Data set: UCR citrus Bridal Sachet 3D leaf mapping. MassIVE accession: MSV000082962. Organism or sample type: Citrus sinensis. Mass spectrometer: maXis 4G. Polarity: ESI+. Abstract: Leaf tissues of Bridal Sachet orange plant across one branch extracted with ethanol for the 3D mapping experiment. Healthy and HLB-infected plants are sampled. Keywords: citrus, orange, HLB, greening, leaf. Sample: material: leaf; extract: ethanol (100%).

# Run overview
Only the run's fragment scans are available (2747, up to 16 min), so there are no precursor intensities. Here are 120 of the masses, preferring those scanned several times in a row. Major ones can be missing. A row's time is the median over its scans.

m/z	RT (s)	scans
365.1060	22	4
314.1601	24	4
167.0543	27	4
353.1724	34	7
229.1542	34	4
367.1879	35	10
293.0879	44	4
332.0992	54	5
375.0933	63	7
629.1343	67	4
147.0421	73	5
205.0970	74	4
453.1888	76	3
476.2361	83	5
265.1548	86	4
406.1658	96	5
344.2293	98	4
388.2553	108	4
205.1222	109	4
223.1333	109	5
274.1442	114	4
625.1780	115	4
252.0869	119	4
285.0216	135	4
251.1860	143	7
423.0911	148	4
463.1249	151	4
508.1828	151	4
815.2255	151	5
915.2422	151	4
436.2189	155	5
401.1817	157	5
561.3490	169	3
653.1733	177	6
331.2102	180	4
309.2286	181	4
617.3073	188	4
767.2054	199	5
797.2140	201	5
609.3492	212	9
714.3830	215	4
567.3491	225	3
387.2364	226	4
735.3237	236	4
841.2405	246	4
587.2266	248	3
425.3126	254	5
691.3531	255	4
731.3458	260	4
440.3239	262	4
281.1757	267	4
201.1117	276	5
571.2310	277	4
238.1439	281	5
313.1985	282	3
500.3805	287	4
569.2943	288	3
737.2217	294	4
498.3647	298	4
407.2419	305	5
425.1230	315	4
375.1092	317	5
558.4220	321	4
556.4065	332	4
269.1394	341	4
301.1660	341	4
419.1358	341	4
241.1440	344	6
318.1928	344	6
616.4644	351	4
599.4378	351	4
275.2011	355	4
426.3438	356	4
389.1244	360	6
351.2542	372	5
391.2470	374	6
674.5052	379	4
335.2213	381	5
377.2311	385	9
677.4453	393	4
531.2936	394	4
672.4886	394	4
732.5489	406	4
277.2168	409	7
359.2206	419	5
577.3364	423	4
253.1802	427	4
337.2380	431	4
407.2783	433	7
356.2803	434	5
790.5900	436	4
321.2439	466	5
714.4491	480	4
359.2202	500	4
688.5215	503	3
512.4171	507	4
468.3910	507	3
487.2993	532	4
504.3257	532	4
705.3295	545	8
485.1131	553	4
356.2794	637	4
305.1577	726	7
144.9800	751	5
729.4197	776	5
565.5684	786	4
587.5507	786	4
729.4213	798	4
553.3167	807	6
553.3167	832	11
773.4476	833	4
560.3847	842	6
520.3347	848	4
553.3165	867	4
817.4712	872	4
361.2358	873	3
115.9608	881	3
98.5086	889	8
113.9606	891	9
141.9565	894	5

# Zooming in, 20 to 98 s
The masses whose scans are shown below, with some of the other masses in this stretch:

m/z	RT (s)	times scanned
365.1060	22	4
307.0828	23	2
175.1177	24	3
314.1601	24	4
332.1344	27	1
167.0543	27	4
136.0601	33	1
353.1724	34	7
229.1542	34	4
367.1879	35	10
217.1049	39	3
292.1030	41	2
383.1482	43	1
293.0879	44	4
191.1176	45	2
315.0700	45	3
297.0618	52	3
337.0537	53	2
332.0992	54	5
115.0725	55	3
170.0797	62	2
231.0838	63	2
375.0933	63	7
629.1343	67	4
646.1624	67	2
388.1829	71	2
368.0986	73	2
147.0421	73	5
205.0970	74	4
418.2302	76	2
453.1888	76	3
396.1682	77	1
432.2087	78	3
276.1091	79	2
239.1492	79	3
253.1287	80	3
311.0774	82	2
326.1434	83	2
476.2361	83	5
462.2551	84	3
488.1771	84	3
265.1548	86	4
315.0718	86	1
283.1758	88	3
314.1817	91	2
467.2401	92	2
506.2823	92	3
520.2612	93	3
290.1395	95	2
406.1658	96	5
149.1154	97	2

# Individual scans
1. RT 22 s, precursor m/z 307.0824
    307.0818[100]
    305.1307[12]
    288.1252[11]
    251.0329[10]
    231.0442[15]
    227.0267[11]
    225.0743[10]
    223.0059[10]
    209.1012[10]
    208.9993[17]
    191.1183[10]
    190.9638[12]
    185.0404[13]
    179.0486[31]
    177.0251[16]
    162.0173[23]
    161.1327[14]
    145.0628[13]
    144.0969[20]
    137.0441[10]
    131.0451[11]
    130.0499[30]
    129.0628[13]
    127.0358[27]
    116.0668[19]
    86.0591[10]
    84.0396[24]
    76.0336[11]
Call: By mass alone: 130.0499 C5H8NO3+, 86.0591 C4H8NO+.

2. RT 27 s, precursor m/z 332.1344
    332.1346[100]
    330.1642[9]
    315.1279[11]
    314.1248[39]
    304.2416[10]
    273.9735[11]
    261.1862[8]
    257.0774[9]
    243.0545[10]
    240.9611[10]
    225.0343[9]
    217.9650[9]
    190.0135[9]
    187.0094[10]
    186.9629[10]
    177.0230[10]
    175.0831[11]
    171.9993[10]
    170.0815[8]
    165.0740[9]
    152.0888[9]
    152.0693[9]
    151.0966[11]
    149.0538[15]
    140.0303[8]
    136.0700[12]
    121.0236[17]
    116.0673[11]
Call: Mass differences fit C6H10O5 to 170.0815, C6H12O6 to 152.0693.

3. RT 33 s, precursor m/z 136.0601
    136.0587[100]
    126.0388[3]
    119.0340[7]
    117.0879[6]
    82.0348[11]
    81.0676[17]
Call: Tentative composition C4H10NO4+. Possibly formed in the source.

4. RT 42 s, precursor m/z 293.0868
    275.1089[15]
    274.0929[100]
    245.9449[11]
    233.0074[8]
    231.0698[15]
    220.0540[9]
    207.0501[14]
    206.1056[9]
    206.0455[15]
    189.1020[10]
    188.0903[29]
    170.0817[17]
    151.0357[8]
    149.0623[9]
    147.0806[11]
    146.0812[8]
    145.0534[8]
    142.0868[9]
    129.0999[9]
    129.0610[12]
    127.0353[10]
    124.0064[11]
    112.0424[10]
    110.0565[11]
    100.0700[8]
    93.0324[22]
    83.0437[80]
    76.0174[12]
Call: By mass alone: 146.0812 C6H12NO3+, 142.0868 C7H12NO2+.

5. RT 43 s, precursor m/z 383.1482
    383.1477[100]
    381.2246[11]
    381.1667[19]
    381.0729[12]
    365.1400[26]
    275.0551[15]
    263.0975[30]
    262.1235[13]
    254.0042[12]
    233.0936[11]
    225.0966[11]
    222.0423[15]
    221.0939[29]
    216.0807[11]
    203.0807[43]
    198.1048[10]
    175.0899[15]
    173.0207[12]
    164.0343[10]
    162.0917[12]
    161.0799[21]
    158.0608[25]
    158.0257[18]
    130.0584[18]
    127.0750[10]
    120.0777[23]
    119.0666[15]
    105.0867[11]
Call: Mass differences fit C6H10O5 to 221.0939.

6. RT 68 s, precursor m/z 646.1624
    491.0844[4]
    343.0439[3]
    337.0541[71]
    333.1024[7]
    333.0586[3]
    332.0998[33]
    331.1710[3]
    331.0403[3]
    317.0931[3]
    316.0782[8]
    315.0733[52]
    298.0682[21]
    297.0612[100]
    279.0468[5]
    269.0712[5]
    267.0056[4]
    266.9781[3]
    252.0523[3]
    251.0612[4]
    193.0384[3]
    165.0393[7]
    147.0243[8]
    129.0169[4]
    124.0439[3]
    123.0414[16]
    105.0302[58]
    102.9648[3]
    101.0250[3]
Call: Likely formula C13H14O9 ([2M+NH4]+, ion C26H32NO18+). Another ion of the same compound would help confirm this.
Fragment ions:
337.0541 C15H13O9+
315.0733 C16H13NO6+•
298.0682 C16H12NO5+
297.0612 C13H13O8+
165.0393 C5H9O6+
129.0169 C5H5O4+

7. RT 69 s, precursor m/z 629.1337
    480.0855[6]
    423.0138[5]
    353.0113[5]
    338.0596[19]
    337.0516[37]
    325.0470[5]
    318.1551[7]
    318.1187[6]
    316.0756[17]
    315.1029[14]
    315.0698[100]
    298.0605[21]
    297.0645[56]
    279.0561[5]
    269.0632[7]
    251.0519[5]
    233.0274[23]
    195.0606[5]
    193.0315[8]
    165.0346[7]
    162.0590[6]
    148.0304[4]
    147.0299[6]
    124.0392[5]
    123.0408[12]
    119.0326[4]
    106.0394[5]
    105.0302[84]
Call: Appears at about the same time as scan 6, and together they fit one molecule, C13H14O9, as [2M+NH4]+ there and [2M+H]+ here. So this ion is probably C26H29O18+.

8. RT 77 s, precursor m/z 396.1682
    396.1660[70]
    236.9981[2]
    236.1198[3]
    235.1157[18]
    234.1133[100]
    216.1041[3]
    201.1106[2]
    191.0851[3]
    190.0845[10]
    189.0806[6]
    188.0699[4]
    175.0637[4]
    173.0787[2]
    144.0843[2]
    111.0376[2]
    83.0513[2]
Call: Likely formula C19H25NO8 ([M+H]+, ion C19H26NO8+).
Ranked candidates for C19H25NO8 [M+H]+:
CC(O)Cc1cc(=O)c2cc(OC3OC(CO)C(O)C(O)C3O)ccc2n1C (in silico), p=12%
something else, p=88%
Fragment ions:
396.1660 C19H26NO8+ precursor
234.1133 C13H16NO3+
190.0845 C11H12NO2+

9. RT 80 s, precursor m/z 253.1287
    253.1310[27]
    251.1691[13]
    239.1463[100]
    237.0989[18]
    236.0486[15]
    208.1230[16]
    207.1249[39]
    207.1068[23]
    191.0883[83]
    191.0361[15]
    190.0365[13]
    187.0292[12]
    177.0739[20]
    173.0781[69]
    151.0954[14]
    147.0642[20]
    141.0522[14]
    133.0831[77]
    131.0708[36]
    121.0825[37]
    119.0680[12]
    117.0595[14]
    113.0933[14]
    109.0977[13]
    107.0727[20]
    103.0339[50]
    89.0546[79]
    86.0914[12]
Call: Tentative composition C10H21O7+. Some main peaks are unassigned, so the spectrum may be mixed.

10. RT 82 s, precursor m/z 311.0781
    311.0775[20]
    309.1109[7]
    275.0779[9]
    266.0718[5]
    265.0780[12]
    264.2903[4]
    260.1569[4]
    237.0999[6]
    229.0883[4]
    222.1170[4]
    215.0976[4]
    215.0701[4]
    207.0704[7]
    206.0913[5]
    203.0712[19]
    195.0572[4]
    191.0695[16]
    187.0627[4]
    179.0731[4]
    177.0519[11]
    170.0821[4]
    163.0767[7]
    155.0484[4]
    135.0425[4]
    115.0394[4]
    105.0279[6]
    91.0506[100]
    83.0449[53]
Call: Tentative composition C15H11N4O4+.

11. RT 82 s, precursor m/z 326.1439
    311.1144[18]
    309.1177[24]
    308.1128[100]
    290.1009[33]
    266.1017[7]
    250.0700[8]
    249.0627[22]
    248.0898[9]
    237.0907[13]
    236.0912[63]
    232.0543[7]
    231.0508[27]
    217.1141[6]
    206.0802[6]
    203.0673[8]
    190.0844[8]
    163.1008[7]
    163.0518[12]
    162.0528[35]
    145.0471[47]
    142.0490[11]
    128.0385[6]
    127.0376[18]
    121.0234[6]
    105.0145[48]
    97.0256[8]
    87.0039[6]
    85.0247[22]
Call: Tentative composition C12H24NO9+. This spectrum alone may not be enough to confirm it.

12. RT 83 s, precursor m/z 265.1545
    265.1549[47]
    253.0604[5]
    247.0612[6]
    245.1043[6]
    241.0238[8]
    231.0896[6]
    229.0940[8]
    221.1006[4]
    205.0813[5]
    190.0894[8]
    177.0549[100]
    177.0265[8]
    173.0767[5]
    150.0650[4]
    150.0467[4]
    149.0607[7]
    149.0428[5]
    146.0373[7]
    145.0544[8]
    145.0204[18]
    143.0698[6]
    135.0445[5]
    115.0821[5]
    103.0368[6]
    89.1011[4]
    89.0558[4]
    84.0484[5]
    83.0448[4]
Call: Likely formula C14H20N2O3 ([M+H]+, ion C14H21N2O3+).
Ranked candidates for C14H20N2O3 [M+H]+:
Feruloylputrescine, COc1cc(C=CC(=O)NCCCCN)ccc1O, p=10%
COc1ccc(C=CC(=O)NCCCCN)cc1O, p=6%
something else, p=84%
Fragment ions:
265.1549 C14H21N2O3+ precursor
177.0549 C10H9O3+ loss of C4H12N2
143.0698 C7H11O3+
135.0445 C8H7O2+

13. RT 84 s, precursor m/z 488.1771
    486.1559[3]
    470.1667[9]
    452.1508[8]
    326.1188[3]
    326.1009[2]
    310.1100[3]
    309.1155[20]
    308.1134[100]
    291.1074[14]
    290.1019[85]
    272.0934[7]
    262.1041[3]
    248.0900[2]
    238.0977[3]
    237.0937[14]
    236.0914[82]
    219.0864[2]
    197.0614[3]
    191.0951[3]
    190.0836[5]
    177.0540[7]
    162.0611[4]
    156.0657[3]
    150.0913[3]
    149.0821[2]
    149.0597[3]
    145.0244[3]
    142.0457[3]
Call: Likely formula C21H29NO12 ([M+H]+, ion C21H30NO12+).
Fragment ions:
470.1667 C21H28NO11+ loss of H2O
452.1508 C21H26NO10+ loss of 2 H2O
308.1134 C15H18NO6+
290.1019 C15H16NO5+
236.0914 C12H14NO4+
177.0540 C10H9O3+

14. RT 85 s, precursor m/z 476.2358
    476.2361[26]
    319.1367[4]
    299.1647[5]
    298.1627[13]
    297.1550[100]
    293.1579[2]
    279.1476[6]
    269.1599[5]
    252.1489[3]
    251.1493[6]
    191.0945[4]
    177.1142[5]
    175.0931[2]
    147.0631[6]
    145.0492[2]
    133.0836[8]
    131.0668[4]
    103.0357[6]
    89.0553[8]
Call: Tentative composition C18H38NO13+.
Ranked candidates for C18H34O13 [M+NH4]+:
O=C(O)COCCOCCOCCOCCOCCOC1OC(CO)C(O)C(O)C1O (in silico), p=12%
something else, p=88%
Fragment ions:
476.2361 C18H38NO13+ precursor
298.1627 C15H24NO5+
297.1550 C12H25O8+
269.1599 C11H25O7+
251.1493 C11H23O6+

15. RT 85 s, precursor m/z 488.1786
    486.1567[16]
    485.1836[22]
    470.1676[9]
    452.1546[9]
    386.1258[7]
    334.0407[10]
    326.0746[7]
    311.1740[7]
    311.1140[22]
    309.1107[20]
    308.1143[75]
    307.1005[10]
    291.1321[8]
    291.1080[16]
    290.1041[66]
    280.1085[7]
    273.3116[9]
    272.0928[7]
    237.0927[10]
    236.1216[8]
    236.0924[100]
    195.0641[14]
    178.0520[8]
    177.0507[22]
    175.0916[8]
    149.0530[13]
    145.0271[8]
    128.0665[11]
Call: Tentative composition C21H30NO12+. This scan alone may not settle the call.

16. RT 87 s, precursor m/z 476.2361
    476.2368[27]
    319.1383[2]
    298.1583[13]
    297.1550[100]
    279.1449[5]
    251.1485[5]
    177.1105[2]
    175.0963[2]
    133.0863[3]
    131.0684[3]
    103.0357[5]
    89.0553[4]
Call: Tentative composition C18H38NO13+.
Ranked candidates for C18H34O13 [M+NH4]+:
O=C(O)COCCOCCOCCOCCOCCOC1OC(CO)C(O)C(O)C1O (in silico), p=12%
something else, p=88%
Fragment ions:
476.2368 C18H38NO13+ precursor
297.1550 C12H25O8+
251.1485 C11H23O6+

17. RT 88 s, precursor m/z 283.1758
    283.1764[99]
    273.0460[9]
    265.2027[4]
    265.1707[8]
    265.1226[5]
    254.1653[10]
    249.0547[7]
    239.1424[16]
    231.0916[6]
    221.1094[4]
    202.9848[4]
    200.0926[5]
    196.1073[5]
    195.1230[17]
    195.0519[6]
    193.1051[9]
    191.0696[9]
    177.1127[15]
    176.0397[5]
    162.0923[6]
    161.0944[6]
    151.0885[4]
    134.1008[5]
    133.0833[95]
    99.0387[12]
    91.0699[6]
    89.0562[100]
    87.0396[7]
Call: Tentative composition C12H27O7+. This scan alone may not settle the call. Some main peaks are unassigned, so the spectrum may be mixed.

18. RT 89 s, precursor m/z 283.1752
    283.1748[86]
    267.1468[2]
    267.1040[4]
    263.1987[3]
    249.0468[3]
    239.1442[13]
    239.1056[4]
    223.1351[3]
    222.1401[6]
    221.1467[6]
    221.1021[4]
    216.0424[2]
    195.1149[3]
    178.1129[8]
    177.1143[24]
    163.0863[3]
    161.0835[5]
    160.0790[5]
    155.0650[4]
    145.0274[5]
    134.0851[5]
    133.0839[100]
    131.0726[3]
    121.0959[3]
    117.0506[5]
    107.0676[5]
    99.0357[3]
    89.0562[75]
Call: The ion is C12H27O7+. This scan alone may not settle the call. Some main peaks are unassigned, so the spectrum may be mixed.

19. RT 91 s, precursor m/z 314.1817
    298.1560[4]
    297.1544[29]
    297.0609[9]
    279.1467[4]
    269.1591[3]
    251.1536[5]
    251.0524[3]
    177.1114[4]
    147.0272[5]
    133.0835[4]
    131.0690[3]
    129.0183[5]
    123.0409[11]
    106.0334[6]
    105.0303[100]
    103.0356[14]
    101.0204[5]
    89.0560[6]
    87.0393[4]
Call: Tentative composition C12H28NO8+. This spectrum alone may not be enough to confirm it. Some main peaks are unassigned, so the spectrum may be mixed.

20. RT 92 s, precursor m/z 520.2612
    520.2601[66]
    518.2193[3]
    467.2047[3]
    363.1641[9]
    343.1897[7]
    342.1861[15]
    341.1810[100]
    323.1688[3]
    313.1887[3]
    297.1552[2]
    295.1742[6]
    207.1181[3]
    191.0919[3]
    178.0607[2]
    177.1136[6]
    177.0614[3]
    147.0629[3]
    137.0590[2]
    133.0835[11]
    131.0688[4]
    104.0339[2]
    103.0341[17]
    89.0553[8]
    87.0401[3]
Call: Tentative composition C20H42NO14+.
Ranked candidates for C20H38O14 [M+NH4]+:
O=C(O)COCCOCCOCCOCCOCCOCCOC1OC(CO)C(O)C(O)C1O (in silico), p=16%
something else, p=84%
Fragment ions:
520.2601 C20H42NO14+ precursor
341.1810 C14H29O9+
295.1742 C13H27O7+

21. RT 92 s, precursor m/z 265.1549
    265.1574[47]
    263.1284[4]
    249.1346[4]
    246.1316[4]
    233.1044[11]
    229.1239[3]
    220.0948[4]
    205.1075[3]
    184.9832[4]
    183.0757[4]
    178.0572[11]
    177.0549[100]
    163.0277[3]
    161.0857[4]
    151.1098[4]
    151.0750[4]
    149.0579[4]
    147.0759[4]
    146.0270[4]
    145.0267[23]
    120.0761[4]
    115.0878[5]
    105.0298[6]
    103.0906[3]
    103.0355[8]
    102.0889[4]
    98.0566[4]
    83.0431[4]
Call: Likely Feruloylputrescine, COc1cc(C=CC(=O)NCCCCN)ccc1O or a close isomer (C14H20N2O3, [M+H]+). Likely class: Cinnamic acids and derivatives.
Ranked candidates for C14H20N2O3 [M+H]+:
Feruloylputrescine, COc1cc(C=CC(=O)NCCCCN)ccc1O, p=43%
COc1ccc(C=CC(=O)NCCCCN)cc1O, p=18%
something else, p=39%
Fragment ions:
233.1044 C13H15NO3+•
183.0757 C8H11N2O3+ loss of C6H10
177.0549 C10H9O3+ loss of C4H12N2
151.0750 C9H11O2+
147.0759 C5H11N2O3+
105.0298 C2H5N2O3+

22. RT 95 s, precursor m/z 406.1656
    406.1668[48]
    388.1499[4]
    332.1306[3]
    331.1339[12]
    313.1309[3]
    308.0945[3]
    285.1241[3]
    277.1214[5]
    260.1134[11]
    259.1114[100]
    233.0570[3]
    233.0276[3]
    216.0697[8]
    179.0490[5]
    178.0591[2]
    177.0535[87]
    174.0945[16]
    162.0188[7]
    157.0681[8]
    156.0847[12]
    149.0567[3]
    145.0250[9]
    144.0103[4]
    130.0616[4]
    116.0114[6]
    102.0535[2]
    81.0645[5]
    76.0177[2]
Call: Tentative composition C24H24NO5+. This scan alone may not settle the call.
Fragment ions:
406.1668 C24H24NO5+ precursor
331.1339 C22H19O3+ loss of C2H5NO2
277.1214 C19H17O2+
259.1114 C19H15O+
179.0490 C13H7O+
177.0535 C10H9O3+

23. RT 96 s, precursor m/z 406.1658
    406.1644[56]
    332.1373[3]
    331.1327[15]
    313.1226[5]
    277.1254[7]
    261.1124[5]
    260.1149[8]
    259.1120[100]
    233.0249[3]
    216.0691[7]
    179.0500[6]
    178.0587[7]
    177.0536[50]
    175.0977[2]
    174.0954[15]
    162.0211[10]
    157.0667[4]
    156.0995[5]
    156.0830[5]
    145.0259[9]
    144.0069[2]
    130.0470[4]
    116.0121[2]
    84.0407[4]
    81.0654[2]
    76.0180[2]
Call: Tentative composition C24H24NO5+. This scan alone may not settle the call.
Fragment ions:
406.1644 C24H24NO5+ precursor
331.1327 C22H19O3+ loss of C2H5NO2
313.1226 C22H17O2+ loss of C2H7NO3
261.1124 C15H17O4+
259.1120 C19H15O+
177.0536 C10H9O3+

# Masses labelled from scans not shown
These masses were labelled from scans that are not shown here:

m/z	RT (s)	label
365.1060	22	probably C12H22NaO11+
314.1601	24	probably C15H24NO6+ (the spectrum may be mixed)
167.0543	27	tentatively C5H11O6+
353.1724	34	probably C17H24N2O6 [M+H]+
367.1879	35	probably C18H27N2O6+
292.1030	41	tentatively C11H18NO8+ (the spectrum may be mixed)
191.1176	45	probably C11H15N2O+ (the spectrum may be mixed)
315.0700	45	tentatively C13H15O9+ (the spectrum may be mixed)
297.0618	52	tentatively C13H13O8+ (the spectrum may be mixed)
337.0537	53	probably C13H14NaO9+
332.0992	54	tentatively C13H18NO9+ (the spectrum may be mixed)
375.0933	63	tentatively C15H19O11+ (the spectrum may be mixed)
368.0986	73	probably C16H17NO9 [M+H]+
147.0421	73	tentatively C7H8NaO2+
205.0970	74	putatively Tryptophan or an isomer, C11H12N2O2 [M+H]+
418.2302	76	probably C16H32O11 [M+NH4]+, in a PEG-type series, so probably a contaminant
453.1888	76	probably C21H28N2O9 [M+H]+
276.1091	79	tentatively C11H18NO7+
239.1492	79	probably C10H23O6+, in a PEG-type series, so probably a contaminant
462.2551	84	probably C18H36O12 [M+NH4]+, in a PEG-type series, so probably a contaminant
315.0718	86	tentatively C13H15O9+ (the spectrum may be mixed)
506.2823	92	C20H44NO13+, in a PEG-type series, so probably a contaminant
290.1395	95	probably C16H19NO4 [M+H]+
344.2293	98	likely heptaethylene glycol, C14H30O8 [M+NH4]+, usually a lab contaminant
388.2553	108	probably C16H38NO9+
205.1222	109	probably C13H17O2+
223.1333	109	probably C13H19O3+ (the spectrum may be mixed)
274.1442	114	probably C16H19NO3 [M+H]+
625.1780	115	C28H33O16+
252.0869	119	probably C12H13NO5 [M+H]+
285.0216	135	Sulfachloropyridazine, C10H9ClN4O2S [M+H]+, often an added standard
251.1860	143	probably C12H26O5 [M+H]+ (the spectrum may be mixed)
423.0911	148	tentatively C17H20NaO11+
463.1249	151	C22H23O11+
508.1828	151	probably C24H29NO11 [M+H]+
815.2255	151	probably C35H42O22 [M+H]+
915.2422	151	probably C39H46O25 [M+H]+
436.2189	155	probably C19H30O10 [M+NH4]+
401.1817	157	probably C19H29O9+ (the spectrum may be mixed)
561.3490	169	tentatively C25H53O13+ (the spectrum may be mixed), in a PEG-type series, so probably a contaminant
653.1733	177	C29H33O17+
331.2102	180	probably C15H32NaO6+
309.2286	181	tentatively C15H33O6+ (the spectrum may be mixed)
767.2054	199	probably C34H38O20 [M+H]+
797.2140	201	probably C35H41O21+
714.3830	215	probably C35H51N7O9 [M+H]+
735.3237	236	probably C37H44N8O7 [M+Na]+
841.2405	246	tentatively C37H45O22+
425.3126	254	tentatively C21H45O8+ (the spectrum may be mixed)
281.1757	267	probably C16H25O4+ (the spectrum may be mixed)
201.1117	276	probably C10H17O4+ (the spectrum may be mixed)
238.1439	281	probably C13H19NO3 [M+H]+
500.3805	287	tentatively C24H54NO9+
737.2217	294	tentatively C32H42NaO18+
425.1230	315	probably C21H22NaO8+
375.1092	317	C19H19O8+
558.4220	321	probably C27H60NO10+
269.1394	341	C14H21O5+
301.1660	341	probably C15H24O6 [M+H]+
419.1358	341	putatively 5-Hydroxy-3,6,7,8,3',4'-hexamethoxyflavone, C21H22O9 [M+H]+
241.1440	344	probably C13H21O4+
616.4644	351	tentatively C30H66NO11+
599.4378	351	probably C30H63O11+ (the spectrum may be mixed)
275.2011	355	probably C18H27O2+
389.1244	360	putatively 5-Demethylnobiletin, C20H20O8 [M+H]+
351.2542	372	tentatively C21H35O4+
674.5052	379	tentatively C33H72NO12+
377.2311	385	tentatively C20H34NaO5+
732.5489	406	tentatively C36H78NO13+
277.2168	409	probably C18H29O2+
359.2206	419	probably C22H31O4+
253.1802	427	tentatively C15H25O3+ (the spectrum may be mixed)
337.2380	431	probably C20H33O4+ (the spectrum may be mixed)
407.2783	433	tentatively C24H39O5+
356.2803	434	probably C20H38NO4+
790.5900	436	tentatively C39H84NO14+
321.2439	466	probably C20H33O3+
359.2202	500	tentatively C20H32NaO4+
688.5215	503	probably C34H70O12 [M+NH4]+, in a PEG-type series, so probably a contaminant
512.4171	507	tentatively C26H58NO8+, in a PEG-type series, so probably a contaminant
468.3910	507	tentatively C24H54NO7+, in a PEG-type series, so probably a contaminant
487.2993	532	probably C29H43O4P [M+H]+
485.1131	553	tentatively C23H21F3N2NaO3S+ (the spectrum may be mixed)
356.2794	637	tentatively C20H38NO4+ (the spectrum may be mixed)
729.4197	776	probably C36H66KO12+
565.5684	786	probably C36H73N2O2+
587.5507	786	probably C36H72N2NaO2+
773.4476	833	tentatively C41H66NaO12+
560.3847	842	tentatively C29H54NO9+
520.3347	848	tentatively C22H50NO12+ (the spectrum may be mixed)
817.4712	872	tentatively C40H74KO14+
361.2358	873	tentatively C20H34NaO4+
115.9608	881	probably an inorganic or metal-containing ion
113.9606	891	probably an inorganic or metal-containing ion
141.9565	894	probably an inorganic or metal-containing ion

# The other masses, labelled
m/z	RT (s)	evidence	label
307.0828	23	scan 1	no label
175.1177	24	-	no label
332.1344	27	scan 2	no label
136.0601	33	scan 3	tentatively C4H10NO4+
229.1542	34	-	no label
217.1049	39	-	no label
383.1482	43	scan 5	no label
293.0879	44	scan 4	no label
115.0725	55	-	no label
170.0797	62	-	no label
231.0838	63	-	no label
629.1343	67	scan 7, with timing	probably [2M+H]+ of the molecule that gives 646.1624 (C13H14O9)
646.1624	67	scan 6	probably C13H14O9 [2M+NH4]+
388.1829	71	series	likely a PEG-type polymer or detergent, one of a series with steps of C2H4O
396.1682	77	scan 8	probably C19H25NO8 [M+H]+
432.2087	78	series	likely a PEG-type polymer or detergent, one of a series with steps of C2H4O
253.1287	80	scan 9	tentatively C10H21O7+ (the spectrum may be mixed)
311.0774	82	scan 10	tentatively C15H11N4O4+
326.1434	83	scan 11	tentatively C12H24NO9+
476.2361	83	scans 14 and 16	tentatively C18H38NO13+, in a PEG-type series, so probably a contaminant
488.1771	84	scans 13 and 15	probably C21H29NO12 [M+H]+
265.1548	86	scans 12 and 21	likely Feruloylputrescine or an isomer, C14H20N2O3 [M+H]+
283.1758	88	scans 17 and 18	tentatively C12H27O7+ (the spectrum may be mixed), in a PEG-type series, so probably a contaminant
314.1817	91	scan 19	tentatively C12H28NO8+ (the spectrum may be mixed)
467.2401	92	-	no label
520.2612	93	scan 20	tentatively C20H42NO14+, in a PEG-type series, so probably a contaminant
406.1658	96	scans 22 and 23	tentatively C24H24NO5+
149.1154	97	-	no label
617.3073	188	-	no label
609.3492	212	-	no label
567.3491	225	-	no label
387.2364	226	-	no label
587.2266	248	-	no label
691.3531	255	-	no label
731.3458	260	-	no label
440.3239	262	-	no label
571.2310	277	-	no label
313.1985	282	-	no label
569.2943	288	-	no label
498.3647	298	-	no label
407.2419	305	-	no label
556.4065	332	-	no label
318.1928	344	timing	probably [M+NH4]+ of the molecule that gives 301.1660 (C15H24O6)
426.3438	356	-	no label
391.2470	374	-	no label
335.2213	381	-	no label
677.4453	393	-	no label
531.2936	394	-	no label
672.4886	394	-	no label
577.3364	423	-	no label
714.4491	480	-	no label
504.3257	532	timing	probably [M+NH4]+ of the molecule that gives 487.2993 (C29H43O4P)
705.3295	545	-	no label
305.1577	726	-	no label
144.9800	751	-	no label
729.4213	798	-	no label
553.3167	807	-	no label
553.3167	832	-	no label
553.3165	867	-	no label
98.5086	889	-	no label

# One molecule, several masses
- At 67 s, 2 masses probably come from one molecule, C13H14O9: 646.1624 [2M+NH4]+ and 629.1343 [2M+H]+.
- At 341 s, 2 masses probably come from one molecule, C15H24O6: 301.1660 [M+H]+ and 318.1928 [M+NH4]+.
- At 532 s, 2 masses probably come from one molecule, C29H43O4P: 487.2993 [M+H]+ and 504.3257 [M+NH4]+.